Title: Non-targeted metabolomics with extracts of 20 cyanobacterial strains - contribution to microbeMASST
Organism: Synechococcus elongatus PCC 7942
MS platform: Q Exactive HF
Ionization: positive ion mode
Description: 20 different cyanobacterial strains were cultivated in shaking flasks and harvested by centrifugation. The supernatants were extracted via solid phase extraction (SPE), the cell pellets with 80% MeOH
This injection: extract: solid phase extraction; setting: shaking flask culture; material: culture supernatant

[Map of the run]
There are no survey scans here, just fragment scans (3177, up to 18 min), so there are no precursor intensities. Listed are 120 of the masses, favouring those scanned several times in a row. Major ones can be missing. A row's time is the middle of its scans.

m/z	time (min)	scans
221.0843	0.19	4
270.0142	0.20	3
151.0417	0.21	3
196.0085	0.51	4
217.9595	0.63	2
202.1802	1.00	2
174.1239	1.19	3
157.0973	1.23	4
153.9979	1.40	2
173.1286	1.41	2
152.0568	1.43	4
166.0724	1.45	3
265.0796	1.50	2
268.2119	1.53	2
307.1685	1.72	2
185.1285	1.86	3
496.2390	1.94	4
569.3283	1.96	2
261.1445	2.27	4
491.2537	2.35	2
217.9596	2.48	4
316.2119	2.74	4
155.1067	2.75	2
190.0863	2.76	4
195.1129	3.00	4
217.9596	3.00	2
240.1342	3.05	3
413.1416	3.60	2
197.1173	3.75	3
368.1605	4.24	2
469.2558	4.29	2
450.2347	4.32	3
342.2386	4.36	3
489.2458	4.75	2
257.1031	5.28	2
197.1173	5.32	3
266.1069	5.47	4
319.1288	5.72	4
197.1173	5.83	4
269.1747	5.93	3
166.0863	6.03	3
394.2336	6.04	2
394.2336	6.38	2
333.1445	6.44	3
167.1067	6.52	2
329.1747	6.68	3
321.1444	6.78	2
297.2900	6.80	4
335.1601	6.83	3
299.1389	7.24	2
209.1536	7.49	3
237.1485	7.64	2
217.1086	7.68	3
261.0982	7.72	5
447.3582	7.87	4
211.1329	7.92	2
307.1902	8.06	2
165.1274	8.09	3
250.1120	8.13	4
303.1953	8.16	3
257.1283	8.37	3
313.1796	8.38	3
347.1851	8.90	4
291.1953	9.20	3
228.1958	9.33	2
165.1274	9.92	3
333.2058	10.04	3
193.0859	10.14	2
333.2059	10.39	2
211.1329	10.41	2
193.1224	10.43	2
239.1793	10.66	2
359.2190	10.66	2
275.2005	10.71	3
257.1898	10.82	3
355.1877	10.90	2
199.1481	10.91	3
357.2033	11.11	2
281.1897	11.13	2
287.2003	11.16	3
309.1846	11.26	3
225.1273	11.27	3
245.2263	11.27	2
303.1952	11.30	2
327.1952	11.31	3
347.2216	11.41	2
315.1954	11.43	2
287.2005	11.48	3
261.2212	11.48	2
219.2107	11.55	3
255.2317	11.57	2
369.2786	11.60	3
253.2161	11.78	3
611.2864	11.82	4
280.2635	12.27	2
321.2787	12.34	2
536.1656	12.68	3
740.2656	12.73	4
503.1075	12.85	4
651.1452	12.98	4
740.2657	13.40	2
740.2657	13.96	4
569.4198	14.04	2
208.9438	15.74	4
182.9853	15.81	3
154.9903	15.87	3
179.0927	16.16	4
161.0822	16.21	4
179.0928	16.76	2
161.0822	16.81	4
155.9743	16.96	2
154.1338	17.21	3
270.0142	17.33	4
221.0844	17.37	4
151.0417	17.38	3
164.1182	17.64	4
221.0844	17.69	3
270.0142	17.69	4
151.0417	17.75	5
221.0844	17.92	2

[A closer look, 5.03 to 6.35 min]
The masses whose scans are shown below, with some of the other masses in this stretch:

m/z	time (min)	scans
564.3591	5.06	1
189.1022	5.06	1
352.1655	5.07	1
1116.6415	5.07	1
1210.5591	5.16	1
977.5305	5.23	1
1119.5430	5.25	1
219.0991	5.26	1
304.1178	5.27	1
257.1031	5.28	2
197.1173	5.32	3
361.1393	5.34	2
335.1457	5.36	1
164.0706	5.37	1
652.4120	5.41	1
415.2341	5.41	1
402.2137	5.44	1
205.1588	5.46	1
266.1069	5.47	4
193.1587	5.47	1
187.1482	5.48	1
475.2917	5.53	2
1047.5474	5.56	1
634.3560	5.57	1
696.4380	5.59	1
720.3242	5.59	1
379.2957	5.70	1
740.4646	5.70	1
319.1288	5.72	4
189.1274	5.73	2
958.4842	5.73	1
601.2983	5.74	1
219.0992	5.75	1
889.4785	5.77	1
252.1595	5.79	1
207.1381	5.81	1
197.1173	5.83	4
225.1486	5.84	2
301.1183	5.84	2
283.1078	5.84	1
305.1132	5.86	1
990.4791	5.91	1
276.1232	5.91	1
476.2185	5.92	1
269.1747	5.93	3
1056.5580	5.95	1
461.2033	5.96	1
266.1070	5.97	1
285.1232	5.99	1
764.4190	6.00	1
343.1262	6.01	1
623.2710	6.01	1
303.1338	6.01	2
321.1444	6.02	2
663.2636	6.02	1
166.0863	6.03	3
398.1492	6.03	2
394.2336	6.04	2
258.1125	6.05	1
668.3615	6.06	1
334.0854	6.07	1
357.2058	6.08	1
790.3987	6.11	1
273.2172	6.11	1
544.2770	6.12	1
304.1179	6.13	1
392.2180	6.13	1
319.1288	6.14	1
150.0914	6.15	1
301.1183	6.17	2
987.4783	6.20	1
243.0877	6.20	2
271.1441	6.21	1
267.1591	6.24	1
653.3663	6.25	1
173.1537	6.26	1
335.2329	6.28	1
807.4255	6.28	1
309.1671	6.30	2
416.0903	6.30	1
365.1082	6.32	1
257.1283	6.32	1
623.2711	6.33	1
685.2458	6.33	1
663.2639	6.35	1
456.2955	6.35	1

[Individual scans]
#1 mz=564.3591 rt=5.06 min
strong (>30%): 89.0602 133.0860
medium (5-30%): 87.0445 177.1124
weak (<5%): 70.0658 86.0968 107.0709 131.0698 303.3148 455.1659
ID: dodecaethylene glycol, OCCOCCOCCOCCOCCOCCOCCOCCOCCOCCOCCOCCO; C24H50O13, [M+NH4]+. No standard was run. (p = 0.96). Class: Organooxygen compounds.
Candidates for C24H50O13 [M+NH4]+, with the chance of each: dodecaethylene glycol, OCCOCCOCCOCCOCCOCCOCCOCCOCCOCCOCCOCCO, p=96%; other, p=4%
Annotated peaks: 177.1124 C8H17O4+ (*CCOCCOCCOCCO); 133.0860 C6H13O3+ (*CCOCCOCCO); 89.0602 C4H9O2+ (*CCOCCO); 87.0445 C4H7O2+

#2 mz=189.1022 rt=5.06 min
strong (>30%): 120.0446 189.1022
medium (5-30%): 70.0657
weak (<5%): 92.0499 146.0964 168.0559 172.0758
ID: Ion C11H13N2O+, likely [M+H]+ of C11H12N2O; structure open. (p = 0.93).
Candidates for C11H12N2O [M+H]+, with the chance of each: 1,2,3,9-tetrahydropyrrolo[2,1-b]quinazolin-9-ol, OC1c2ccccc2N=C2CCCN21, p=49%; 2-propan-2-yl-3H-quinazolin-4-one, CC(C)c1nc2ccccc2c(=O)[nH]1, p=6%; other, p=45%
Annotated peaks: 189.1022 precursor; 146.0964 C10H12N+; 120.0446 C7H6NO+; 70.0657 C4H8N+

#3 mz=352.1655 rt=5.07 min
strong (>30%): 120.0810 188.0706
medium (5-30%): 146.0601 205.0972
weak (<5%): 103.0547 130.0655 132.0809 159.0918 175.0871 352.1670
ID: Putatively H-phe-trp-oh (C20H21N3O3, [M+H]+): NC(Cc1ccccc1)C(=O)NC(Cc1c[nH]c2ccccc12)C(=O)O. Compound class: Organic acids and derivatives > Carboxylic acids and derivatives.
Annotated peaks: 352.1670 precursor; 205.0972 C11H13N2O2+ (*NC(Cc1c[nH]c2ccccc12)C(=O)O); 188.0706 C11H10NO2+ (*C(Cc1c[nH]c2ccccc12)C(=O)O); 175.0871 C10H11N2O+; 159.0918 C10H11N2+ tryptophan immonium; 146.0601 C9H8NO+; 130.0655 C9H8N+ indolylmethyl (quinolinium); 120.0810 C8H10N+ phenylalanine immonium; 103.0547 C8H7+

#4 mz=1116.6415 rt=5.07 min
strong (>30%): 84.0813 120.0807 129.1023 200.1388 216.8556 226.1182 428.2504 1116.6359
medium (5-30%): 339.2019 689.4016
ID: By mass alone: 129.1023 C6H13N2O+, 120.0807 C8H10N+, 84.0813 C5H10N+.

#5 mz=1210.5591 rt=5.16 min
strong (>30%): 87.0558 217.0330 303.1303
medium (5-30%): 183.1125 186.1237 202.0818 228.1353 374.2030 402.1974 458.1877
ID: By mass alone: 87.0558 C3H7N2O+.

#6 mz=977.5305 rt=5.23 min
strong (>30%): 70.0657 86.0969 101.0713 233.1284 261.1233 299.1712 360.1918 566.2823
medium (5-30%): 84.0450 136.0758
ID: Best ion formula, uncertain: C45H73N10O14+. (p = 0.57).
Annotated peaks: 360.1918 C19H26N3O4+; 261.1233 C14H17N2O3+; 233.1284 C13H17N2O2+; 136.0758 C8H10NO+; 101.0713 C4H9N2O+; 86.0969 C5H12N+; 84.0450 C4H6NO+; 70.0657 C4H8N+

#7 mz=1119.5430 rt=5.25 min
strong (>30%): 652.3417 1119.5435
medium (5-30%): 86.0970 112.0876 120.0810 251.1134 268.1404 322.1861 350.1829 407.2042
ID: By mass alone: 120.0810 C8H10N+, 112.0876 C5H10N3+, 86.0970 C5H12N+.

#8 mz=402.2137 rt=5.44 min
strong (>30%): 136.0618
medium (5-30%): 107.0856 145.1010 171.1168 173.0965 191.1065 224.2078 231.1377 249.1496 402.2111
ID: Best ion formula, uncertain: C20H28N5O4+. (p = 0.55).
Annotated peaks: 402.2111 precursor; 249.1496 C15H21O3+; 231.1377 C15H19O2+; 191.1065 C12H15O2+; 173.0965 C12H13O+; 171.1168 C13H15+; 145.1010 C11H13+; 136.0618 C5H6N5+; 107.0856 C8H11+

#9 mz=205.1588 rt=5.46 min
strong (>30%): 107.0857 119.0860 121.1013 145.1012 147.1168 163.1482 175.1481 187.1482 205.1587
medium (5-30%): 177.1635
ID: Ion formula C14H21O+; adduct and structure open. (p = 1.00).
Annotated peaks: 205.1587 precursor; 187.1482 C14H19+; 177.1635 C13H21+; 175.1481 C13H19+; 163.1482 C12H19+; 147.1168 C11H15+; 145.1012 C11H13+; 121.1013 C9H13+; 119.0860 C9H11+; 107.0857 C8H11+

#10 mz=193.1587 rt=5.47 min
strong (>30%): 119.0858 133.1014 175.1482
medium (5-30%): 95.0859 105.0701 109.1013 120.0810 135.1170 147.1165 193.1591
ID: Tentative formulas, best first: C13H21O+ 0.97. Under C13H21O+: fragments: 175.1482 C13H19+, 147.1165 C11H15+, 135.1170 C10H15+, 133.1014 C10H13+, 119.0858 C9H11+, 109.1013 C8H13+, 105.0701 C8H9+, 95.0859 C7H11+. Neutral losses: H2O to 175.1482, C2H6O to 147.1165.

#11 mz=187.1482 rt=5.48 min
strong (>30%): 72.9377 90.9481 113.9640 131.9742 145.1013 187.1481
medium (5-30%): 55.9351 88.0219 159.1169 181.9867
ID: Ion formula C14H19+; adduct and structure open. This ion alone may not settle the call. Much of the strong signal is not assigned to this ion.

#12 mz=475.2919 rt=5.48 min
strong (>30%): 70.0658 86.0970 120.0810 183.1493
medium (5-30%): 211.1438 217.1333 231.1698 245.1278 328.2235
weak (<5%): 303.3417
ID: Ion C25H39N4O5+, likely [M+H]+ of C25H38N4O5; structure open. (p = 0.99). Class: Polypeptides.
Candidates for C25H38N4O5 [M+H]+, with the chance of each: CCC(C)C(NC(=O)C1CCCN1C(=O)C(N)Cc1ccccc1)C(=O)NC(C(=O)O)C(C)C, p=8%; CC(C)CC(NC(=O)C1CCCN1C(=O)C(N)Cc1ccccc1)C(=O)NC(C(=O)O)C(C)C (in silico), p=7%; other, p=85%
Annotated peaks: 328.2235 C16H30N3O4+; 217.1333 C13H17N2O+; 211.1438 C11H19N2O2+; 183.1493 C10H19N2O+; 120.0810 C8H10N+; 86.0970 C5H12N+; 70.0658 C4H8N+

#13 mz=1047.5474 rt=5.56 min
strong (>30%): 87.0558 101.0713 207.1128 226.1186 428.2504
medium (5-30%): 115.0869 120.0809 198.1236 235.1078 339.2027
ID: By mass alone: 120.0809 C8H10N+, 115.0869 C5H11N2O+, 101.0713 C4H9N2O+, 87.0558 C3H7N2O+.

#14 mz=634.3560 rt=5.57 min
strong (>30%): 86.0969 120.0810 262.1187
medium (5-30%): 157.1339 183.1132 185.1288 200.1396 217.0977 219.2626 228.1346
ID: By mass alone: 157.1339 C8H17N2O+, 120.0810 C8H10N+, 86.0969 C5H12N+.

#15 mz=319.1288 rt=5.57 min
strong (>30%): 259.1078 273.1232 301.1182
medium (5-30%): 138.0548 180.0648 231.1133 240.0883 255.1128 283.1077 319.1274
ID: Ion C16H19N2O5+, likely [M+H]+ of C16H18N2O5; structure open. (p = 0.90).
Annotated peaks: 319.1274 precursor; 301.1182 C16H17N2O4+; 283.1077 C16H15N2O3+; 273.1232 C15H17N2O3+; 259.1078 C14H15N2O3+; 255.1128 C15H15N2O2+; 231.1133 C13H15N2O2+; 138.0548 C7H8NO2+

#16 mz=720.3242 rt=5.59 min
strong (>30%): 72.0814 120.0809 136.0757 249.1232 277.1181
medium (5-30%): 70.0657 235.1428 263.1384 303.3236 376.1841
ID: Best ion formula, uncertain: C37H46N5O10+. (p = 0.54).
Annotated peaks: 376.1841 C14H26N5O7+; 277.1181 C14H17N2O4+; 263.1384 C12H17N5O2+•; 249.1232 C13H17N2O3+; 136.0757 C8H10NO+; 120.0809 C8H10N+; 72.0814 C4H10N+; 70.0657 C4H8N+

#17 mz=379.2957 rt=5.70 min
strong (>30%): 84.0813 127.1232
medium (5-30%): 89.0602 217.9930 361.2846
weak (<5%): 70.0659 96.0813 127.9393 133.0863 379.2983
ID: Best ion formula, uncertain: C22H39N2O3+. (p = 0.86).
Annotated peaks: 379.2983 precursor; 127.1232 C7H15N2+; 84.0813 C5H10N+

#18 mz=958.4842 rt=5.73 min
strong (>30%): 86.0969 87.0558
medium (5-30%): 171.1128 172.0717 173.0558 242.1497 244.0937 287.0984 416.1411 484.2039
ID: By mass alone: 173.0558 C6H9N2O4+, 172.0717 C6H10N3O3+, 171.1128 C8H15N2O2+, 87.0558 C3H7N2O+, 86.0969 C5H12N+.

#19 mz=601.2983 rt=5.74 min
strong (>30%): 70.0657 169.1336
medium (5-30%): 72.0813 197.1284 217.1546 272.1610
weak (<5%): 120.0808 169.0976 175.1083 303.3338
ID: Tentative formulas, best first: C29H41N6O8+ 0.17. By mass alone: 169.1336 C9H17N2O+, 72.0813 C4H10N+, 70.0657 C4H8N+.

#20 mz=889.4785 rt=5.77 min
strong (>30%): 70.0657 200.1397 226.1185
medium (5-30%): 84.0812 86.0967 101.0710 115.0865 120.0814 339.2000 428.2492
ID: Best ion formula, uncertain: C41H65N10O12+. The call may need more than this one scan. (p = 0.63).
Annotated peaks: 428.2492 C18H38NO10+; 226.1185 C10H16N3O3+; 200.1397 C9H18N3O2+; 120.0814 C8H10N+; 115.0865 C5H11N2O+; 101.0710 C4H9N2O+; 86.0967 C5H12N+; 84.0812 C5H10N+; 70.0657 C4H8N+

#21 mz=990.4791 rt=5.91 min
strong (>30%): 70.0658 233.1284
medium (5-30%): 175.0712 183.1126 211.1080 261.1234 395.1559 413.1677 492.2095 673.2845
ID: By mass alone: 70.0658 C4H8N+.

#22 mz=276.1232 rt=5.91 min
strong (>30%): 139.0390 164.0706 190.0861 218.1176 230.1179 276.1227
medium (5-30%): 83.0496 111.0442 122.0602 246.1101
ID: Ion formula C15H18NO4+; adduct and structure open. (p = 0.98).
Annotated peaks: 276.1227 precursor; 230.1179 C14H16NO2+; 218.1176 C13H16NO2+; 190.0861 C11H12NO2+; 164.0706 C9H10NO2+; 139.0390 C7H7O3+; 122.0602 C7H8NO+; 111.0442 C6H7O2+; 83.0496 C5H7O+

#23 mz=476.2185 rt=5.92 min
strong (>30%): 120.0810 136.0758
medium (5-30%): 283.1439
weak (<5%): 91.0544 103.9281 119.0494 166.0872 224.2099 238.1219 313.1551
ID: Ion C27H30N3O5+, likely [M+H]+ of C27H29N3O5; structure open. (p = 0.96).
Candidates for C27H29N3O5 [M+H]+, with the chance of each: Phe-Tyr-Phe, NC(Cc1ccccc1)C(=O)NC(Cc1ccc(O)cc1)C(=O)NC(Cc1ccccc1)C(=O)O, p=49%; Tyr-Phe-Phe, NC(Cc1ccc(O)cc1)C(=O)NC(Cc1ccccc1)C(=O)NC(Cc1ccccc1)C(=O)O, p=13%; Phe-Phe-Tyr, NC(Cc1ccccc1)C(=O)NC(Cc1ccccc1)C(=O)NC(Cc1ccc(O)cc1)C(=O)O, p=11%; other, p=27%
Annotated peaks: 283.1439 C17H19N2O2+; 136.0758 C8H10NO+; 120.0810 C8H10N+

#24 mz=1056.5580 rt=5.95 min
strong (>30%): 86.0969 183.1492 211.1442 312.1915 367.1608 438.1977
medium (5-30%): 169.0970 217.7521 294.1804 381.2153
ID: By mass alone: 86.0969 C5H12N+.

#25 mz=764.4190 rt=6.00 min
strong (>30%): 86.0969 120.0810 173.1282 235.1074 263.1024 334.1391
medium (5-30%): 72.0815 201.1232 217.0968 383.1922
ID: By mass alone: 120.0810 C8H10N+, 86.0969 C5H12N+.

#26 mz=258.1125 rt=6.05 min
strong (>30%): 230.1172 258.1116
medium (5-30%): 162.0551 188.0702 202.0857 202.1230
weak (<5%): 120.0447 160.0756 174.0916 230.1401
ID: Ion formula C15H16NO3+; adduct and structure open. (p = 1.00).
Annotated peaks: 258.1116 precursor; 230.1172 C14H16NO2+; 202.1230 C13H16NO+; 188.0702 C11H10NO2+; 174.0916 C11H12NO+; 162.0551 C9H8NO2+; 160.0756 C10H10NO+; 120.0447 C7H6NO+

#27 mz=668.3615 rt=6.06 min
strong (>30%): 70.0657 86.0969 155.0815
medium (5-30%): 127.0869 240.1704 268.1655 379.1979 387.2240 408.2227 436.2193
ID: Best ion formula, uncertain: C30H50N7O10+. (p = 0.55).
Annotated peaks: 268.1655 C13H22N3O3+; 240.1704 C12H22N3O2+; 155.0815 C7H11N2O2+; 127.0869 C6H11N2O+; 86.0969 C5H12N+; 70.0657 C4H8N+

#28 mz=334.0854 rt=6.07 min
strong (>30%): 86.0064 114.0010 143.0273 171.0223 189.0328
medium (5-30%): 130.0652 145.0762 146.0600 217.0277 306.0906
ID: Ion C15H16N3O4S+, likely [M+H]+ of C15H15N3O4S; structure open. (p = 0.87). Class: Carboxylic acids and derivatives.
Candidates for C15H15N3O4S [M+H]+, with the chance of each: O=C(O)CNC(=O)C1CSC(c2c[nH]c3ccccc23)C(=O)N1 (in silico), p=15%; O=CN1C(C(=O)NCC(=O)O)CSC1c1c[nH]c2ccccc12 (in silico), p=3%; other, p=82%
Annotated peaks: 306.0906 C14H16N3O3S+; 189.0328 C6H9N2O3S+; 171.0223 C6H7N2O2S+; 146.0600 C9H8NO+; 145.0762 C9H9N2+; 143.0273 C5H7N2OS+; 130.0652 C9H8N+; 114.0010 C4H4NOS+; 86.0064 C3H4NS+

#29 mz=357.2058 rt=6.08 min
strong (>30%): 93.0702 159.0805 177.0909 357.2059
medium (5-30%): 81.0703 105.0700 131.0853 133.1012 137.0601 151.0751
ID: Ion formula C22H29O4+; adduct and structure open. (p = 1.00).
Annotated peaks: 357.2059 precursor; 177.0909 C11H13O2+; 159.0805 C11H11O+; 151.0751 C9H11O2+; 137.0601 C8H9O2+; 133.1012 C10H13+; 131.0853 C10H11+; 105.0700 C8H9+; 93.0702 C7H9+; 81.0703 C6H9+

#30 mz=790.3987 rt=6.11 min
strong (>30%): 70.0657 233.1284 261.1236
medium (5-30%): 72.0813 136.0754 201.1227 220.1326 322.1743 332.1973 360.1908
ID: By mass alone: 72.0813 C4H10N+, 70.0657 C4H8N+.

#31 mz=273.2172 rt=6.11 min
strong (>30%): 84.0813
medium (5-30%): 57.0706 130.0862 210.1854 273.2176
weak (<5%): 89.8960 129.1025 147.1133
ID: Ion C14H29N2O3+, likely [M+H]+ of C14H28N2O3; structure open. (p = 0.99).
Annotated peaks: 273.2176 precursor; 210.1854 C13H24NO+; 147.1133 C6H15N2O2+; 130.0862 C6H12NO2+; 84.0813 C5H10N+; 57.0706 C4H9+

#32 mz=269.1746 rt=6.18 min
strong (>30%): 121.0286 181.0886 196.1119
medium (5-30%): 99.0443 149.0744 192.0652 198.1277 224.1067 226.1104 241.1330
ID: Best ion formula, uncertain: C15H25O4+. Much of the strong signal is not assigned to this ion.

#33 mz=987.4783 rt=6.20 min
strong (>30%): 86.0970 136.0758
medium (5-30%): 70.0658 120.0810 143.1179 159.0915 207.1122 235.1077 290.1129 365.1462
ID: By mass alone: 143.1179 C7H15N2O+, 136.0758 C8H10NO+, 120.0810 C8H10N+, 86.0970 C5H12N+.

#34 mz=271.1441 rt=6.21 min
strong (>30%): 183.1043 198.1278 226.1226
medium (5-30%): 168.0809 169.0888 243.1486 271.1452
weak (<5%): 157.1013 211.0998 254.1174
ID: Ion C16H19N2O2+, likely [M+H]+ of C16H18N2O2; structure open. (p = 0.90).
Candidates for C16H18N2O2 [M+H]+, with the chance of each: CC1=CC(C)(C)N2C(=O)C(NC=O)c3cc(C)cc1c32, p=7%; CC(=CCc1ccc2c(c1)NC(=O)C2=C(C)C)C(N)=O, p=7%; CC1=CC(C)(C)N2C(=O)C(NC=O)c3c(C)ccc1c32, p=7%; other, p=79%
Annotated peaks: 271.1452 precursor; 226.1226 C15H16NO+; 198.1278 C14H16N+; 183.1043 C13H13N+•; 168.0809 C12H10N+

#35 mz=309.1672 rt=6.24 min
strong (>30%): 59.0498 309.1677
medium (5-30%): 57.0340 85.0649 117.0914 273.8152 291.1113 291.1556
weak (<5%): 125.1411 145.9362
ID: Best ion formula, uncertain: C15H26NaO5+. The call may need more than this one scan. (p = 0.56).
Annotated peaks: 309.1677 precursor; 117.0914 C6H13O2+; 85.0649 C5H9O+; 59.0498 C3H7O+; 57.0340 C3H5O+

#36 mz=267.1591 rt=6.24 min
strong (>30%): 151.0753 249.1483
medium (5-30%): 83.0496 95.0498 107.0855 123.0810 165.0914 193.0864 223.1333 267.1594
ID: Ion formula C15H23O4+; adduct and structure open. (p = 0.99).
Annotated peaks: 267.1594 precursor; 249.1483 C15H21O3+; 223.1333 C13H19O3+; 193.0864 C11H13O3+; 165.0914 C10H13O2+; 151.0753 C9H11O2+; 123.0810 C8H11O+; 107.0855 C8H11+; 95.0498 C6H7O+; 83.0496 C5H7O+

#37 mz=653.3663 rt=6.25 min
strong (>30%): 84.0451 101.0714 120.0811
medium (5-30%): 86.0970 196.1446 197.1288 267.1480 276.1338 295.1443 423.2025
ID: Ion C34H49N6O7+, likely [M+H]+ of C34H48N6O7; structure open. (p = 0.71).
Candidates for C34H48N6O7 [M+H]+, with the chance of each: CC(C)CC(NC(=O)C(CCC(N)=O)NC(=O)C(Cc1ccccc1)NC(=O)C(N)Cc1ccccc1)C(=O)NC(C(=O)O)C(C)C (in silico), p=11%; other, p=89%
Annotated peaks: 295.1443 C18H19N2O2+; 197.1288 C10H17N2O2+; 196.1446 C10H18N3O+; 120.0811 C8H10N+; 101.0714 C4H9N2O+; 86.0970 C5H12N+; 84.0451 C4H6NO+

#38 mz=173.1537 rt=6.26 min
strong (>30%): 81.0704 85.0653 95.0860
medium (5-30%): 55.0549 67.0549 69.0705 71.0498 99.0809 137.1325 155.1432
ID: Ion C10H21O2+, likely [M+H]+ of C10H20O2; structure open. (p = 0.92).
Candidates for C10H20O2 [M+H]+, with the chance of each: Hydroxycitronellal, CC(CC=O)CCCC(C)(C)O, p=21%; Terpin, CC1(O)CCC(C(C)(C)O)CC1, p=5%; P-Menthane-3,8-diol, CC1CCC(C(C)(C)O)C(O)C1, p=5%; other, p=69%
Annotated peaks: 155.1432 C10H19O+; 137.1325 C10H17+; 99.0809 C6H11O+; 95.0860 C7H11+; 85.0653 C5H9O+; 81.0704 C6H9+; 71.0498 C4H7O+; 69.0705 C5H9+; 67.0549 C5H7+; 55.0549 C4H7+

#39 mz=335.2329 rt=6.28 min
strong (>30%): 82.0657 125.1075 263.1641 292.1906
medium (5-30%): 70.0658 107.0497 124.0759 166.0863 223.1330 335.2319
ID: Ion C19H31N2O3+, likely [M+H]+ of C19H30N2O3; structure open. (p = 0.80).
Annotated peaks: 335.2319 precursor; 292.1906 C17H26NO3+; 263.1641 C16H23O3+; 223.1330 C13H19O3+; 166.0863 C9H12NO2+; 125.1075 C7H13N2+; 124.0759 C7H10NO+; 107.0497 C7H7O+; 82.0657 C5H8N+; 70.0658 C4H8N+

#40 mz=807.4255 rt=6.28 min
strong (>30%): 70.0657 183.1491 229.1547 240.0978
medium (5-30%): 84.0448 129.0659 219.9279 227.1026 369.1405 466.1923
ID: By mass alone: 129.0659 C5H9N2O2+, 84.0448 C4H6NO+, 70.0657 C4H8N+.

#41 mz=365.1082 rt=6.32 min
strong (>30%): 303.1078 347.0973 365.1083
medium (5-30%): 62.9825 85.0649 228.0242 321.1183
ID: Best ion formula, uncertain: C16H17F3N2NaO3+. This ion alone may not settle the call.

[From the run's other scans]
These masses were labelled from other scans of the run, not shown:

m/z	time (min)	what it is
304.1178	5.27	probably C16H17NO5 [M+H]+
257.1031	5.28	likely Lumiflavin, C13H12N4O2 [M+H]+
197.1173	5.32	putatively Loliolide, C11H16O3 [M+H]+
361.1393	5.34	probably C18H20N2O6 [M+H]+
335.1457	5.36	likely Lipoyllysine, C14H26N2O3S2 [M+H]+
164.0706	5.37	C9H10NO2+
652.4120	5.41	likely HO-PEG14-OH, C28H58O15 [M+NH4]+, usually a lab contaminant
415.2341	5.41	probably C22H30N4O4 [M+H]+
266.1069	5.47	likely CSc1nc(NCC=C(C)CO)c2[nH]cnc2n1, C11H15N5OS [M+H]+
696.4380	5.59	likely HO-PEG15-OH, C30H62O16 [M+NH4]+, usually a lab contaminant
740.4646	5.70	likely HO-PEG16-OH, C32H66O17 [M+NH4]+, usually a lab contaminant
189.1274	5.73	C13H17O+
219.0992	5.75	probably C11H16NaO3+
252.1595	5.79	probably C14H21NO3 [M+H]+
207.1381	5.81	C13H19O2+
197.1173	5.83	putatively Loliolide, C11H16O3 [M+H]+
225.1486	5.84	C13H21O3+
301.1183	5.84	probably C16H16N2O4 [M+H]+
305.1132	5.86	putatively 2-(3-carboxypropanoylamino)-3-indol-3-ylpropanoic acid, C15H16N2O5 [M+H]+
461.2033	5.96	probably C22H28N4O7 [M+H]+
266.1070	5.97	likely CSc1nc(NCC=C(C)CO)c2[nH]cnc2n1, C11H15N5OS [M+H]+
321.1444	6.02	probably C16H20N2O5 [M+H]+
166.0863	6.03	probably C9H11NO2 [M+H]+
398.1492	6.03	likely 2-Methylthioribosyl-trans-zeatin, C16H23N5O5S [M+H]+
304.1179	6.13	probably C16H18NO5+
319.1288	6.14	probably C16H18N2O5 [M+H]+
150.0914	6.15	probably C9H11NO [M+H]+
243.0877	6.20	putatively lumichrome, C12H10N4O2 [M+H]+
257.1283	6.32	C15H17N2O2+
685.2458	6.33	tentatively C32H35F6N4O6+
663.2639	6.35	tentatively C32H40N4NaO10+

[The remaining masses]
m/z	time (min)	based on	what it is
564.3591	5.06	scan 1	dodecaethylene glycol, C24H50O13 [M+NH4]+, usually a lab contaminant
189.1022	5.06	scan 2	probably C11H12N2O [M+H]+
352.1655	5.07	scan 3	putatively H-phe-trp-oh, C20H21N3O3 [M+H]+
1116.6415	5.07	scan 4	no label
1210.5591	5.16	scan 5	no label
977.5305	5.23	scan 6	tentatively C45H73N10O14+
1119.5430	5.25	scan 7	no label
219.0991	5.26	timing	probably [M+Na]+ of the molecule that gives 197.1173 (putatively Loliolide)
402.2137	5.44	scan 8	tentatively C20H28N5O4+
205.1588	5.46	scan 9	C14H21O+
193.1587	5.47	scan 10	no label
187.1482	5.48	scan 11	probably C14H19+ (the spectrum may be mixed)
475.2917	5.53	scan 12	probably C25H38N4O5 [M+H]+
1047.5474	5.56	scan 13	no label
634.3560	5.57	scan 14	no label
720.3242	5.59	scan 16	tentatively C37H46N5O10+
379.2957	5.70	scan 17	tentatively C22H39N2O3+
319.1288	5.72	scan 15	probably C16H18N2O5 [M+H]+
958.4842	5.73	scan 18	no label
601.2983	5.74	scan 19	no label
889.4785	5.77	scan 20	tentatively C41H65N10O12+
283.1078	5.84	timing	probably [M+H-H2O]+ of the molecule that gives 301.1183 (C16H16N2O4)
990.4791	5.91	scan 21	no label
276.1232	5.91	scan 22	C15H18NO4+
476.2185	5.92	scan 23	probably C27H29N3O5 [M+H]+
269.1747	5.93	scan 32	tentatively C15H25O4+ (the spectrum may be mixed)
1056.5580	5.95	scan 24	no label
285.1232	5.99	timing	probably [M+H-2H2O]+ of the molecule that gives 321.1444 (C16H20N2O5)
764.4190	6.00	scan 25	no label
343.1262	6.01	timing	probably [M+Na]+ of the molecule that gives 321.1444 (C16H20N2O5)
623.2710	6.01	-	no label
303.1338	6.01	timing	probably [M+H-H2O]+ of the molecule that gives 321.1444 (C16H20N2O5)
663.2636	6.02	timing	probably [2M+Na]+ of the molecule that gives 321.1444 (C16H20N2O5)
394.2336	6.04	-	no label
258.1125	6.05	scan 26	C15H16NO3+
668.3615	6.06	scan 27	tentatively C30H50N7O10+
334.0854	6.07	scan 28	probably C15H15N3O4S [M+H]+
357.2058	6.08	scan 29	C22H29O4+
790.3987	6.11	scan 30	no label
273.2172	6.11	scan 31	probably C14H28N2O3 [M+H]+
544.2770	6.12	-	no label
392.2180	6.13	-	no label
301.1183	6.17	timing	probably [M+H-H2O]+ of the molecule that gives 319.1288 (C16H18N2O5)
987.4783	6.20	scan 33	no label
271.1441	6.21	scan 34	probably C16H18N2O2 [M+H]+
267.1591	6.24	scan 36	C15H23O4+
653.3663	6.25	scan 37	probably C34H48N6O7 [M+H]+
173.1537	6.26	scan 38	probably C10H20O2 [M+H]+
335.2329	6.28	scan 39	probably C19H30N2O3 [M+H]+
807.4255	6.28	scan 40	no label
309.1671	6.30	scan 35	tentatively C15H26NaO5+
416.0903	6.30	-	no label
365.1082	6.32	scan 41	tentatively C16H17F3N2NaO3+
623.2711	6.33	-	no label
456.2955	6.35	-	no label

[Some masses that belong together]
- At 5.32 min, 2 masses probably come from one molecule, putatively Loliolide (C11H16O3): 197.1173 [M+H]+ and 219.0991 [M+Na]+.
- At 5.84 min, 2 masses probably come from one molecule, C16H16N2O4: 301.1183 [M+H]+ and 283.1078 [M+H-H2O]+.
- At 6.02 min, 5 masses probably come from one molecule, C16H20N2O5: 321.1444 [M+H]+, 343.1262 [M+Na]+, 303.1338 [M+H-H2O]+, 285.1232 [M+H-2H2O]+ and 663.2636 [2M+Na]+.
- At 6.14 min, 2 masses probably come from one molecule, C16H18N2O5: 319.1288 [M+H]+ and 301.1183 [M+H-H2O]+.